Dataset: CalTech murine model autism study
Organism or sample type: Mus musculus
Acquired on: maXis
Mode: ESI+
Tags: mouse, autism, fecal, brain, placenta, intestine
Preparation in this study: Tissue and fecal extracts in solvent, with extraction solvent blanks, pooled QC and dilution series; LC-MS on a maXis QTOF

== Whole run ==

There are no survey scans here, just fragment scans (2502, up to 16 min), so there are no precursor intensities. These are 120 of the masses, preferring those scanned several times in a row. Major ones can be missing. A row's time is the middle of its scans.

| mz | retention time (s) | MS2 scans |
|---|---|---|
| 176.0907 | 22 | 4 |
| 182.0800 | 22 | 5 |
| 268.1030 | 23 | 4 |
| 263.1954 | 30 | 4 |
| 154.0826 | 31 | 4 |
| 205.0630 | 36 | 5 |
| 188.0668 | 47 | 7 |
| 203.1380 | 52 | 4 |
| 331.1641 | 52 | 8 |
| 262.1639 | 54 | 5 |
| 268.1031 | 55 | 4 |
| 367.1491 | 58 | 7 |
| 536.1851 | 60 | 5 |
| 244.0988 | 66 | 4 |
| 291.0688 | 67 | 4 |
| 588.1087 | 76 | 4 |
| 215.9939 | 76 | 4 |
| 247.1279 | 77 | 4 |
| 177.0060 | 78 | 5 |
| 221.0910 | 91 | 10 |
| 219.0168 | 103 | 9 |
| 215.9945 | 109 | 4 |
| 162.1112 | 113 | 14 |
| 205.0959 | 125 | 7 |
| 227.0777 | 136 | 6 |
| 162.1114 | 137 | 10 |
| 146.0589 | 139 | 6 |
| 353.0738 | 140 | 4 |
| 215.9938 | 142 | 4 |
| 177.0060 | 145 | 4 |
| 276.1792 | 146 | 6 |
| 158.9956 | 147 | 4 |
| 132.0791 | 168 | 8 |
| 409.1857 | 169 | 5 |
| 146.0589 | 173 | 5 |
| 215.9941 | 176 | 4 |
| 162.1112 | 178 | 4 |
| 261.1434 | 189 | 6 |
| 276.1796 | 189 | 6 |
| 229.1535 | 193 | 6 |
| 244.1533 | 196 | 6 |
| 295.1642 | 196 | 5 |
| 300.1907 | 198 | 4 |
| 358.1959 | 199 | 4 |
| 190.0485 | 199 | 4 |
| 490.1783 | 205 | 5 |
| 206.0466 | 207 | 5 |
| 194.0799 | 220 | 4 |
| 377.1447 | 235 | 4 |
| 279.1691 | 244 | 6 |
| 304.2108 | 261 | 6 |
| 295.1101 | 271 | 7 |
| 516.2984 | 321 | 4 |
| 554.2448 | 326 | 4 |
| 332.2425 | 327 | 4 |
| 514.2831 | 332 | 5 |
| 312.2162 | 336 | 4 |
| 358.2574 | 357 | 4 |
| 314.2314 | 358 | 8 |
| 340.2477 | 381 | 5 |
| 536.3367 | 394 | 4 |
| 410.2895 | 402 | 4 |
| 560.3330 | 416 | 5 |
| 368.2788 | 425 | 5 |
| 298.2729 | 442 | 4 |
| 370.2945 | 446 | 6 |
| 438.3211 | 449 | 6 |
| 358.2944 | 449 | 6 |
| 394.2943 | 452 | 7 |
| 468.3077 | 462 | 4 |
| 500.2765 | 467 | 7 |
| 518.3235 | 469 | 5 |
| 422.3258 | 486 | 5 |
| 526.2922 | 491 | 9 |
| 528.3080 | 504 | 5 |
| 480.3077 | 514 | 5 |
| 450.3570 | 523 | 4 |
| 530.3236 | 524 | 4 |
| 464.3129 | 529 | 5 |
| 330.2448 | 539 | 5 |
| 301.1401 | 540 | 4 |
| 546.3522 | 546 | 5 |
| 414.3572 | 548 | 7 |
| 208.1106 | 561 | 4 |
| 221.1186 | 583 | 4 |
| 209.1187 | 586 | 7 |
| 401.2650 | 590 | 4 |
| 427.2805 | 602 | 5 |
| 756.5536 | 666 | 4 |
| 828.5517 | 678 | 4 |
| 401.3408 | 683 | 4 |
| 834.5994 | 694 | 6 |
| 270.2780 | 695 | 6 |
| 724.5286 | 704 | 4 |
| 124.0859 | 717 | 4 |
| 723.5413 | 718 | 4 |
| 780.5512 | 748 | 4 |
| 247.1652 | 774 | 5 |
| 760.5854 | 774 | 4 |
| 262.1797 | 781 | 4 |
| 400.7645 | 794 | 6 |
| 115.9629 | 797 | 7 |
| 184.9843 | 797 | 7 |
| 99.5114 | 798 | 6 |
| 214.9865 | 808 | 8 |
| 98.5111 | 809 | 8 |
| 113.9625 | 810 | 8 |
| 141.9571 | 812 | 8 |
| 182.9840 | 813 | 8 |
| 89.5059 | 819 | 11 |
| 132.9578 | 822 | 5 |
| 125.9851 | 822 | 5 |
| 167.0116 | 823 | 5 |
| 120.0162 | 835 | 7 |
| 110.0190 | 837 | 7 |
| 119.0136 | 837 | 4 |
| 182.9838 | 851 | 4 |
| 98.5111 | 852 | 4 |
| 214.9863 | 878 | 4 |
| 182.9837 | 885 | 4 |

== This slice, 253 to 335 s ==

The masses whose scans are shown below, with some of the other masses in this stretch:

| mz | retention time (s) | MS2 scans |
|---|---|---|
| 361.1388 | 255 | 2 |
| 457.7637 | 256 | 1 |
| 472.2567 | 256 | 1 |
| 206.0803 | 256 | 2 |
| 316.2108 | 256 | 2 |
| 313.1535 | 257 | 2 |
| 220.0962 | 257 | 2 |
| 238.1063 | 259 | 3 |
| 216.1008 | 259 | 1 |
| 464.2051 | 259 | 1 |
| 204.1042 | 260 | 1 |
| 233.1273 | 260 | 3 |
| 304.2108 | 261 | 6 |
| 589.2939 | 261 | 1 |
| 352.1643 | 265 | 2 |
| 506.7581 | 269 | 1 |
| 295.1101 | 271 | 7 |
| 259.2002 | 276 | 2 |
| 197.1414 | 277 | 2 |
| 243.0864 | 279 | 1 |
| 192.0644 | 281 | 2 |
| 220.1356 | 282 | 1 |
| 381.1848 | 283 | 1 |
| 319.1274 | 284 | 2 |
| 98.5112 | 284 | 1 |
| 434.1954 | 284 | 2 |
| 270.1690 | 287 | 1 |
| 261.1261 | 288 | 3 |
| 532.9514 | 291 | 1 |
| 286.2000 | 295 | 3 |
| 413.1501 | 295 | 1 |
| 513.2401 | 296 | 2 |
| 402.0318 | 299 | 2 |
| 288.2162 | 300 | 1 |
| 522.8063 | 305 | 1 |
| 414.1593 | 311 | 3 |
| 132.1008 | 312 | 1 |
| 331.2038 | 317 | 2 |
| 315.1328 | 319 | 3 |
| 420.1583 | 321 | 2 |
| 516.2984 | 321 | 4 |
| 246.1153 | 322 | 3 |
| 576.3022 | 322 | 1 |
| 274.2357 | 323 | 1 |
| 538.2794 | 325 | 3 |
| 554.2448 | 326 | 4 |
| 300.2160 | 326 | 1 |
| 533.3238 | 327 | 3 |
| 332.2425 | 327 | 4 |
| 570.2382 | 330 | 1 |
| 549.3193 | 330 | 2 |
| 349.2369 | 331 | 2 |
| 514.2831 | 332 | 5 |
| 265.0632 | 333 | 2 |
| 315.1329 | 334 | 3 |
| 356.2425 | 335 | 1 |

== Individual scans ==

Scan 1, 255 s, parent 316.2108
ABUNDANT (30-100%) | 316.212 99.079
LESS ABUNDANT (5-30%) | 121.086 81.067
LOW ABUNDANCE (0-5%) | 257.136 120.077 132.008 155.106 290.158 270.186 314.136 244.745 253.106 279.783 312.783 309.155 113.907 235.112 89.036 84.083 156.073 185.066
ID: Best ion formula, uncertain: C16H30NO5+. (p = 0.57).
Peak formulas, by exact mass:
- 316.212: C16H30NO5+ (precursor)
- 257.136: C13H21O5+ (C3H9N lost)
- 155.106: C9H15O2+
- 121.086: C5H13O3+
- 99.079: C6H11O+

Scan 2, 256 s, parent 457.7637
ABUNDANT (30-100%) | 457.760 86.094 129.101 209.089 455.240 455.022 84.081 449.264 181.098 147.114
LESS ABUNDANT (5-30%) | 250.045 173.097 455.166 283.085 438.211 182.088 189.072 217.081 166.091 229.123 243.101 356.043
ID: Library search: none. No formula scored well. By mass alone: 86.094 C5H12N+, 84.081 C5H10N+. Often a marker: 86.094 (leucine or isoleucine immonium), 84.081 (lysine or pipecolate immonium); isomers are possible.

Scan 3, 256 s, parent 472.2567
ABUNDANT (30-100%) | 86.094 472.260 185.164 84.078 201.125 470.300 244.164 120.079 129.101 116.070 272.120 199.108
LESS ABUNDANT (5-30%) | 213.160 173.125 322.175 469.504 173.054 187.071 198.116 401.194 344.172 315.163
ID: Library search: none. No formula scored well. By mass alone: 116.070 C5H10NO2+.

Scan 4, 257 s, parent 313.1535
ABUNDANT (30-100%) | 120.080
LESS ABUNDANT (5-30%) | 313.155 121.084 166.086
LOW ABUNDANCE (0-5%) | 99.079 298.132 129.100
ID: [M+H]+ of C18H20N2O3; a weak lead is Phe-Phe, NC(Cc1ccccc1)C(=O)NC(Cc1ccccc1)C(=O)O or something close to it. (p = 0.58). Likely class: Carboxylic acids and derivatives.
Peak formulas, by exact mass:
- 313.155: C18H21N2O3+ (precursor)
- 166.086: C9H12NO2+
- 129.100: C6H13N2O+
- 120.080: C8H10N+
- 99.079: C6H11O+

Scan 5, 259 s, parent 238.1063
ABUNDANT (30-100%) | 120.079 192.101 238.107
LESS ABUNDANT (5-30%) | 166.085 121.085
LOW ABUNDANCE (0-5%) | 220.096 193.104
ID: Tentatively N-lactoyl-phenylalanine, CC(O)C(=O)NC(Cc1ccccc1)C(=O)O (C12H15NO4, [M+H]+). (p = 0.61). Likely class: Carboxylic acids and derivatives.
Peak formulas, by exact mass:
- 238.107: C12H16NO4+ (precursor)
- 220.096: C12H14NO3+ (H2O lost)
- 192.101: C11H14NO2+ (CH2O2 lost)
- 166.085: C9H12NO2+ (C3H4O2 lost)
- 120.079: C8H10N+
Chance of each structure for C12H15NO4 [M+H]+:
- N-lactoyl-phenylalanine, CC(O)C(=O)NC(Cc1ccccc1)C(=O)O, p=61%
- 3-hydroxypropionyl phenylalanine, O=C(CCO)NC(Cc1ccccc1)C(=O)O, p=7%
- none of these, p=32%

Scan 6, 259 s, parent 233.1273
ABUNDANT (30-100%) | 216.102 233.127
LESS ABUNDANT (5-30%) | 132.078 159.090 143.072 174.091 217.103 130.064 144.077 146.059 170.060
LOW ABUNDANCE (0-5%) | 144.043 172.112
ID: C13H16N2O2, seen as [M+H]+. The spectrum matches Tryptophan ethyl ester, CCOC(=O)C(N)Cc1c[nH]c2ccccc12 (MSI level 2).
Peak formulas, by exact mass:
- 233.127: C13H17N2O2+ (precursor)
- 216.102: C13H14NO2+ (NH3 lost)
- 174.091: C11H12NO+ (C2H5NO lost)
- 172.112: C12H14N+ (CH3NO2 lost)
- 170.060: C11H8NO+
- 159.090: C10H11N2+ tryptophan immonium
- 146.059: C9H8NO+ (C4H9NO lost)
- 144.043: C9H6NO+ (C4H11NO lost)
- 130.064: C9H8N+ indolylmethyl (quinolinium)

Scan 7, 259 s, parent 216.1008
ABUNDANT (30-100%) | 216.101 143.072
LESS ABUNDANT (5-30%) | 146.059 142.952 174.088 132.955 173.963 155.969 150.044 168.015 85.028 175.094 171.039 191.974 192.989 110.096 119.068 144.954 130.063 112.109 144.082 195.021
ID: Appears at about the same time as scan 6, and the two masses fit one molecule, C13H16N2O2, as [M+H]+ there and [M+H-NH3]+ here. The ion is then C13H14NO2+.

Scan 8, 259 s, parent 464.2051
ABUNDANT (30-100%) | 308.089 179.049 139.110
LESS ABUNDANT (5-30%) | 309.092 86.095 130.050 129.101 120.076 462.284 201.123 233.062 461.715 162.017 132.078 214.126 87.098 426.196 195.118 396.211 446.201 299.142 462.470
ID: [M+H]+ of C19H33N3O8S; a weak lead is 4-hydroxynonenal glutathione, CCCCCC(O)C(CC=O)SCC(NC(=O)CCC(N)C(=O)O)C(=O)NCC(=O)O or something close to it. (p = 0.58).
Peak formulas, by exact mass:
- 308.089: C10H18N3O6S+
- 214.126: C11H20NOS+
- 201.123: C9H17N2O3+
- 195.118: C12H19S+
- 179.049: C13H7O+
- 139.110: C9H15O+
- 130.050: C5H8NO3+
- 129.101: C6H13N2O+
- 120.076: C3H10N3O2+
- 86.095: C5H12N+
Chance of each structure for C19H33N3O8S [M+H]+:
- 4-hydroxynonenal glutathione, CCCCCC(O)C(CC=O)SCC(NC(=O)CCC(N)C(=O)O)C(=O)NCC(=O)O, p=32%
- GSHNA, CCCCCC1OC(O)CC1SCC(NC(=O)CCC(N)C(=O)O)C(=O)NCC(=O)O, p=27%
- none of these, p=41%

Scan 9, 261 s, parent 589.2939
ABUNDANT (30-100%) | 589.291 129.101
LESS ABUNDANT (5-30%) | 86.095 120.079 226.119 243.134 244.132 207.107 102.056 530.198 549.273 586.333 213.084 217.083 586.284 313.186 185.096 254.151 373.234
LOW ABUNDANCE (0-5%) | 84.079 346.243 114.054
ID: Best ion formula, uncertain: C33H41N4O6+. A better scan would help confirm this. (p = 0.81).
Peak formulas, by exact mass:
- 589.291: C33H41N4O6+ (precursor)
- 254.151: C17H20NO+
- 244.132: C15H18NO2+
- 213.084: C9H13N2O4+
- 207.107: C6H15N4O4+
- 185.096: C13H13O+
- 129.101: C6H13N2O+
- 120.079: C8H10N+
- 114.054: C5H8NO2+
- 102.056: C4H8NO2+
- 86.095: C5H12N+
- 84.079: C5H10N+

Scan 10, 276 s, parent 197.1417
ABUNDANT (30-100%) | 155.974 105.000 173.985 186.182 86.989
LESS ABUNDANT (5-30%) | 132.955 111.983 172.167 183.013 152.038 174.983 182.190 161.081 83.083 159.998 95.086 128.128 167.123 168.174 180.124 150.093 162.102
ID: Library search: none. No formula scored well.

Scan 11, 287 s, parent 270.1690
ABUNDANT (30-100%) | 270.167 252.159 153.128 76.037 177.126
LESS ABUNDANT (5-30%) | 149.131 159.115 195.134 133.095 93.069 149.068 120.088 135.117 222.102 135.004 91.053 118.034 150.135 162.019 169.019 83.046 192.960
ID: Best ion formula, uncertain: C14H24NO4+. (p = 0.83).
Peak formulas, by exact mass:
- 270.167: C14H24NO4+ (precursor)
- 252.159: C14H22NO3+ (H2O lost)
- 177.126: C12H17O+ (C2H7NO3 lost)
- 159.115: C12H15+
- 153.128: C10H17O+
- 149.131: C11H17+
- 135.117: C10H15+
- 93.069: C7H9+
- 91.053: C7H7+
- 76.037: C2H6NO2+

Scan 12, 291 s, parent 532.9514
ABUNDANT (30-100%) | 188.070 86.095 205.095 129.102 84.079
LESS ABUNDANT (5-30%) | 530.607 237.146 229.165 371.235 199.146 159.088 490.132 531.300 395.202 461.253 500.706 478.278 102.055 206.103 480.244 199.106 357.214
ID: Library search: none. No formula scored well. By mass alone: 102.055 C4H8NO2+, 86.095 C5H12N+, 84.079 C5H10N+. Often a marker: 86.095 (leucine or isoleucine immonium), 84.079 (lysine or pipecolate immonium); isomers are possible.

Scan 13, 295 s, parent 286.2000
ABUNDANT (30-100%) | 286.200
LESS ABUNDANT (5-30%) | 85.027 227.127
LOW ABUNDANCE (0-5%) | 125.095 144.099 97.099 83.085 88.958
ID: Lipid: CAR 8:1 (C15H27NO4, [M+H]+).
Peak formulas, by exact mass:
- 286.200: C15H28NO4+ (precursor)
- 227.127: C12H19O4+ (C3H9N lost)
- 125.095: C8H13O+
- 97.099: C7H13+
- 85.027: C4H5O2+
- 83.085: C6H11+

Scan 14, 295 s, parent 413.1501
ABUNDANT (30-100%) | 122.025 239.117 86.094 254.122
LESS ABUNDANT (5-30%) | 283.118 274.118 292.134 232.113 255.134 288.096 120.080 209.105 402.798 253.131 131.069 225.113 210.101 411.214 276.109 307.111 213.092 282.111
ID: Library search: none. Ranked ion formulas (unconfirmed): C22H25N2O4S+, score 0.15. By mass alone: 120.080 C8H10N+, 86.094 C5H12N+. Often a marker: 120.080 (phenylalanine immonium), 86.094 (leucine or isoleucine immonium); isomers are possible.

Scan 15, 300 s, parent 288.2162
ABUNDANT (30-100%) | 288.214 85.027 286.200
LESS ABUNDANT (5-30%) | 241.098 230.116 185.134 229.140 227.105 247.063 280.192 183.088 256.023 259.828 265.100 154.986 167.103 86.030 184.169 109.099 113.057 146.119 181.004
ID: Best ion formula, uncertain: C15H30NO4+.

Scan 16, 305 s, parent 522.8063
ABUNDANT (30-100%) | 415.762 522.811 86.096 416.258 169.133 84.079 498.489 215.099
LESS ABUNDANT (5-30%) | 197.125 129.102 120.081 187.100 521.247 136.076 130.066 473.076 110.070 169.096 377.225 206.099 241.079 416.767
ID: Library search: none. No formula scored well. By mass alone: 129.102 C6H13N2O+, 86.096 C5H12N+, 84.079 C5H10N+. Often a marker: 86.096 (leucine or isoleucine immonium), 84.079 (lysine or pipecolate immonium); isomers are possible.

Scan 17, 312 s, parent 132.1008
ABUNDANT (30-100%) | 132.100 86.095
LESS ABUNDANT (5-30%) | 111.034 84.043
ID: Ion C6H14NO2+, likely [M+H]+ of C6H13NO2; structure open. (p = 0.95). Likely class: Carboxylic acids and derivatives.
Peak formulas, by exact mass:
- 132.100: C6H14NO2+ (precursor)
- 86.095: C5H12N+ (CH2O2 lost)
- 84.043: C4H6NO+

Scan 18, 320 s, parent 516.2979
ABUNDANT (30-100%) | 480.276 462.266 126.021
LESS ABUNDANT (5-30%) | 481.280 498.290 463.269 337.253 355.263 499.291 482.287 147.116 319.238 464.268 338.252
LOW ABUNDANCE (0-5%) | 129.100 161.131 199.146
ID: [M+H]+ of C26H45NO7S. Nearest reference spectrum taurohyocholic acid, CC(CCC(=O)NCCS(=O)(=O)O)C1CCC2C3C(O)C(O)C4CC(O)CCC4(C)C3CCC12C; the fit is partial, so an isomer is as likely. (Lipids and lipid-like molecules > Steroids and steroid derivatives).
Peak formulas, by exact mass:
- 480.276: C26H42NO5S+ (2 H2O lost)
- 462.266: C26H40NO4S+ (3 H2O lost)
- 319.238: C24H31+
- 126.021: C2H8NO3S+

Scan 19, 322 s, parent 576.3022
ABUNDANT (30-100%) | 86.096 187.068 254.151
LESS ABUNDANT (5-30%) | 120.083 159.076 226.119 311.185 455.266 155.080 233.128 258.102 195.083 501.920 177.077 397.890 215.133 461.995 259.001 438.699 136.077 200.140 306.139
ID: Best ion formula, uncertain: C33H42N3O6+. Another ion of the same compound would help confirm this. (p = 0.72).
Peak formulas, by exact mass:
- 455.266: C30H35N2O2+
- 311.185: C17H27O5+
- 254.151: C17H20NO+
- 233.128: C13H17N2O2+
- 200.140: C14H18N+
- 159.076: C6H11N2O3+
- 155.080: C7H11N2O2+
- 86.096: C5H12N+

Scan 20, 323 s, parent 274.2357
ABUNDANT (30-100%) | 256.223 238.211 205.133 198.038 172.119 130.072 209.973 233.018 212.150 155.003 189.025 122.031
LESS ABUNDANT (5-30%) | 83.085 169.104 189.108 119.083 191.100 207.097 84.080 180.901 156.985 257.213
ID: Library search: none. No formula scored well. Precursor loses H2O to 256.223. By mass alone: 84.080 C5H10N+, 83.085 C6H11+. Often a marker: 84.080 (lysine or pipecolate immonium); isomers are possible.

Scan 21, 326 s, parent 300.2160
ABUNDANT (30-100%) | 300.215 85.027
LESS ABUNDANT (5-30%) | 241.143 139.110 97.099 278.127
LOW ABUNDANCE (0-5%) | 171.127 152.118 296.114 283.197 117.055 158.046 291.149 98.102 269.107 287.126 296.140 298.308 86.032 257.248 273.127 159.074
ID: Composition C16H30NO4+; not identified further. (p = 0.93).
Peak formulas, by exact mass:
- 300.215: C16H30NO4+ (precursor)
- 241.143: C13H21O4+ (C3H9N lost)
- 139.110: C9H15O+
- 117.055: C5H9O3+
- 97.099: C7H13+
- 85.027: C4H5O2+

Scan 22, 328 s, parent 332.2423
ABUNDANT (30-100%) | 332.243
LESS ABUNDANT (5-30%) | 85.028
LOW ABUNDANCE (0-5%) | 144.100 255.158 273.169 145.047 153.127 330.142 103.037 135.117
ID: Lipid: CAR 10:0;O (C17H33NO5, [M+H]+).
Peak formulas, by exact mass:
- 332.243: C17H34NO5+ (precursor)
- 273.169: C14H25O5+ (C3H9N lost)
- 255.158: C14H23O4+
- 153.127: C10H17O+
- 145.047: C6H9O4+
- 144.100: C7H14NO2+
- 135.117: C10H15+
- 103.037: C4H7O3+
- 85.028: C4H5O2+

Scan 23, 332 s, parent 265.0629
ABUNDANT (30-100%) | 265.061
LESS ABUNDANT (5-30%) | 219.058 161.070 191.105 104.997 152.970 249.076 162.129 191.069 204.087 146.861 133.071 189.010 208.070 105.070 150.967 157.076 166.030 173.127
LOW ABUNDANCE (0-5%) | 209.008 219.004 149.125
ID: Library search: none. No formula scored well. Precursor loses CH2O2 to 219.058. By mass alone: 105.070 C8H9+.

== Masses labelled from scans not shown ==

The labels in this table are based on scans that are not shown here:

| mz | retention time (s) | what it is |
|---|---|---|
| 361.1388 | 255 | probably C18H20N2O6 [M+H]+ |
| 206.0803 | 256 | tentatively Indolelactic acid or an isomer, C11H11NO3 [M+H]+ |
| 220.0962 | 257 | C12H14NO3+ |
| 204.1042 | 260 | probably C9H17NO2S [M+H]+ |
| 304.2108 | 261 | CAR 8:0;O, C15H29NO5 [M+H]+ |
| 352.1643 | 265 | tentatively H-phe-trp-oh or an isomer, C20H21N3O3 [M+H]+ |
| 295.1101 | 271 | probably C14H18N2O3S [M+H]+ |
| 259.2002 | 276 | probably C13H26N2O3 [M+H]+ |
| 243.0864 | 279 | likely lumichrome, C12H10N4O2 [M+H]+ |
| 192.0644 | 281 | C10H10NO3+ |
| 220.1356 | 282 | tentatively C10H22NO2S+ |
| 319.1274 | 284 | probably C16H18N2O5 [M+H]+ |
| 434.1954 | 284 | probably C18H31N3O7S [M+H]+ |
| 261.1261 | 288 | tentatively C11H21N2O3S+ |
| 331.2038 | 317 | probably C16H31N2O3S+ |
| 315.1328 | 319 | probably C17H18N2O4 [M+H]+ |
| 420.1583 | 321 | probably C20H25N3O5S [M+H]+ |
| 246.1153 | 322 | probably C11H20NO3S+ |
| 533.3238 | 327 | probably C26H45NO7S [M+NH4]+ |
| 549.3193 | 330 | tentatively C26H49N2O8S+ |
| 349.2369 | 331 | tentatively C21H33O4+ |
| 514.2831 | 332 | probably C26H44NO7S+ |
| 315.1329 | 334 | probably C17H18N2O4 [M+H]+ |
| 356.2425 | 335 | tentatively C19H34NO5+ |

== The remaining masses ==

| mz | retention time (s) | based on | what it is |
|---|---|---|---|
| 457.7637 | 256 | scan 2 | unassigned |
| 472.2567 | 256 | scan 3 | unassigned |
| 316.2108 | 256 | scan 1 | tentatively C16H30NO5+ |
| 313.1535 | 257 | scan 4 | tentatively Phe-Phe or an isomer, C18H20N2O3 [M+H]+ |
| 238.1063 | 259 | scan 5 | tentatively N-lactoyl-phenylalanine, C12H15NO4 [M+H]+ |
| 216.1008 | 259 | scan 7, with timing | probably [M+H-NH3]+ of the molecule that gives 233.1273 (putatively Tryptophan ethyl ester) |
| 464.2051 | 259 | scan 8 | tentatively 4-hydroxynonenal glutathione or an isomer, C19H33N3O8S [M+H]+ |
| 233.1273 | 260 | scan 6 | putatively Tryptophan ethyl ester, C13H16N2O2 [M+H]+ |
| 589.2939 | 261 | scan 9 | tentatively C33H41N4O6+ |
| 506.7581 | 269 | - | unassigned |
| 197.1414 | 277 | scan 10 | unassigned |
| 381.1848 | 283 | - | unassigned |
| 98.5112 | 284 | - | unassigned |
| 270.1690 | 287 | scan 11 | tentatively C14H24NO4+ |
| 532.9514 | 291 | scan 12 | unassigned |
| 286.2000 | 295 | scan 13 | CAR 8:1, C15H27NO4 [M+H]+ |
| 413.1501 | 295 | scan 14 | unassigned |
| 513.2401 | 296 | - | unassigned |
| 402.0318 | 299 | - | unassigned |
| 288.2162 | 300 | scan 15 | tentatively C15H30NO4+ |
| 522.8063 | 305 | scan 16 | unassigned |
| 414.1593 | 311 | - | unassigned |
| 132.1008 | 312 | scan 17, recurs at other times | probably C6H13NO2 [M+H]+ (perhaps background, or a peak's tail) |
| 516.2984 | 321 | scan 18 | tentatively taurohyocholic acid or an isomer, C26H45NO7S [M+H]+ |
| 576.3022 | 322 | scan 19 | tentatively C33H42N3O6+ |
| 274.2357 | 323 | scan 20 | unassigned |
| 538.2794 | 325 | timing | probably [M+Na]+ of the molecule that gives 516.2984 (tentatively taurohyocholic acid or an isomer) |
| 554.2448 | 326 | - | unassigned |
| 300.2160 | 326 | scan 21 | C16H30NO4+ |
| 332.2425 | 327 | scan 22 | CAR 10:0;O, C17H33NO5 [M+H]+ |
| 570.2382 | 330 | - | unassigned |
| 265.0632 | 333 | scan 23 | unassigned |

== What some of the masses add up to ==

- At 260 s, 2 masses probably come from one molecule, putatively Tryptophan ethyl ester (C13H16N2O2): 233.1273 [M+H]+ and 216.1008 [M+H-NH3]+.
- At 321 s, 2 masses probably come from one molecule, tentatively taurohyocholic acid or an isomer (C26H45NO7S): 516.2984 [M+H]+ and 538.2794 [M+Na]+.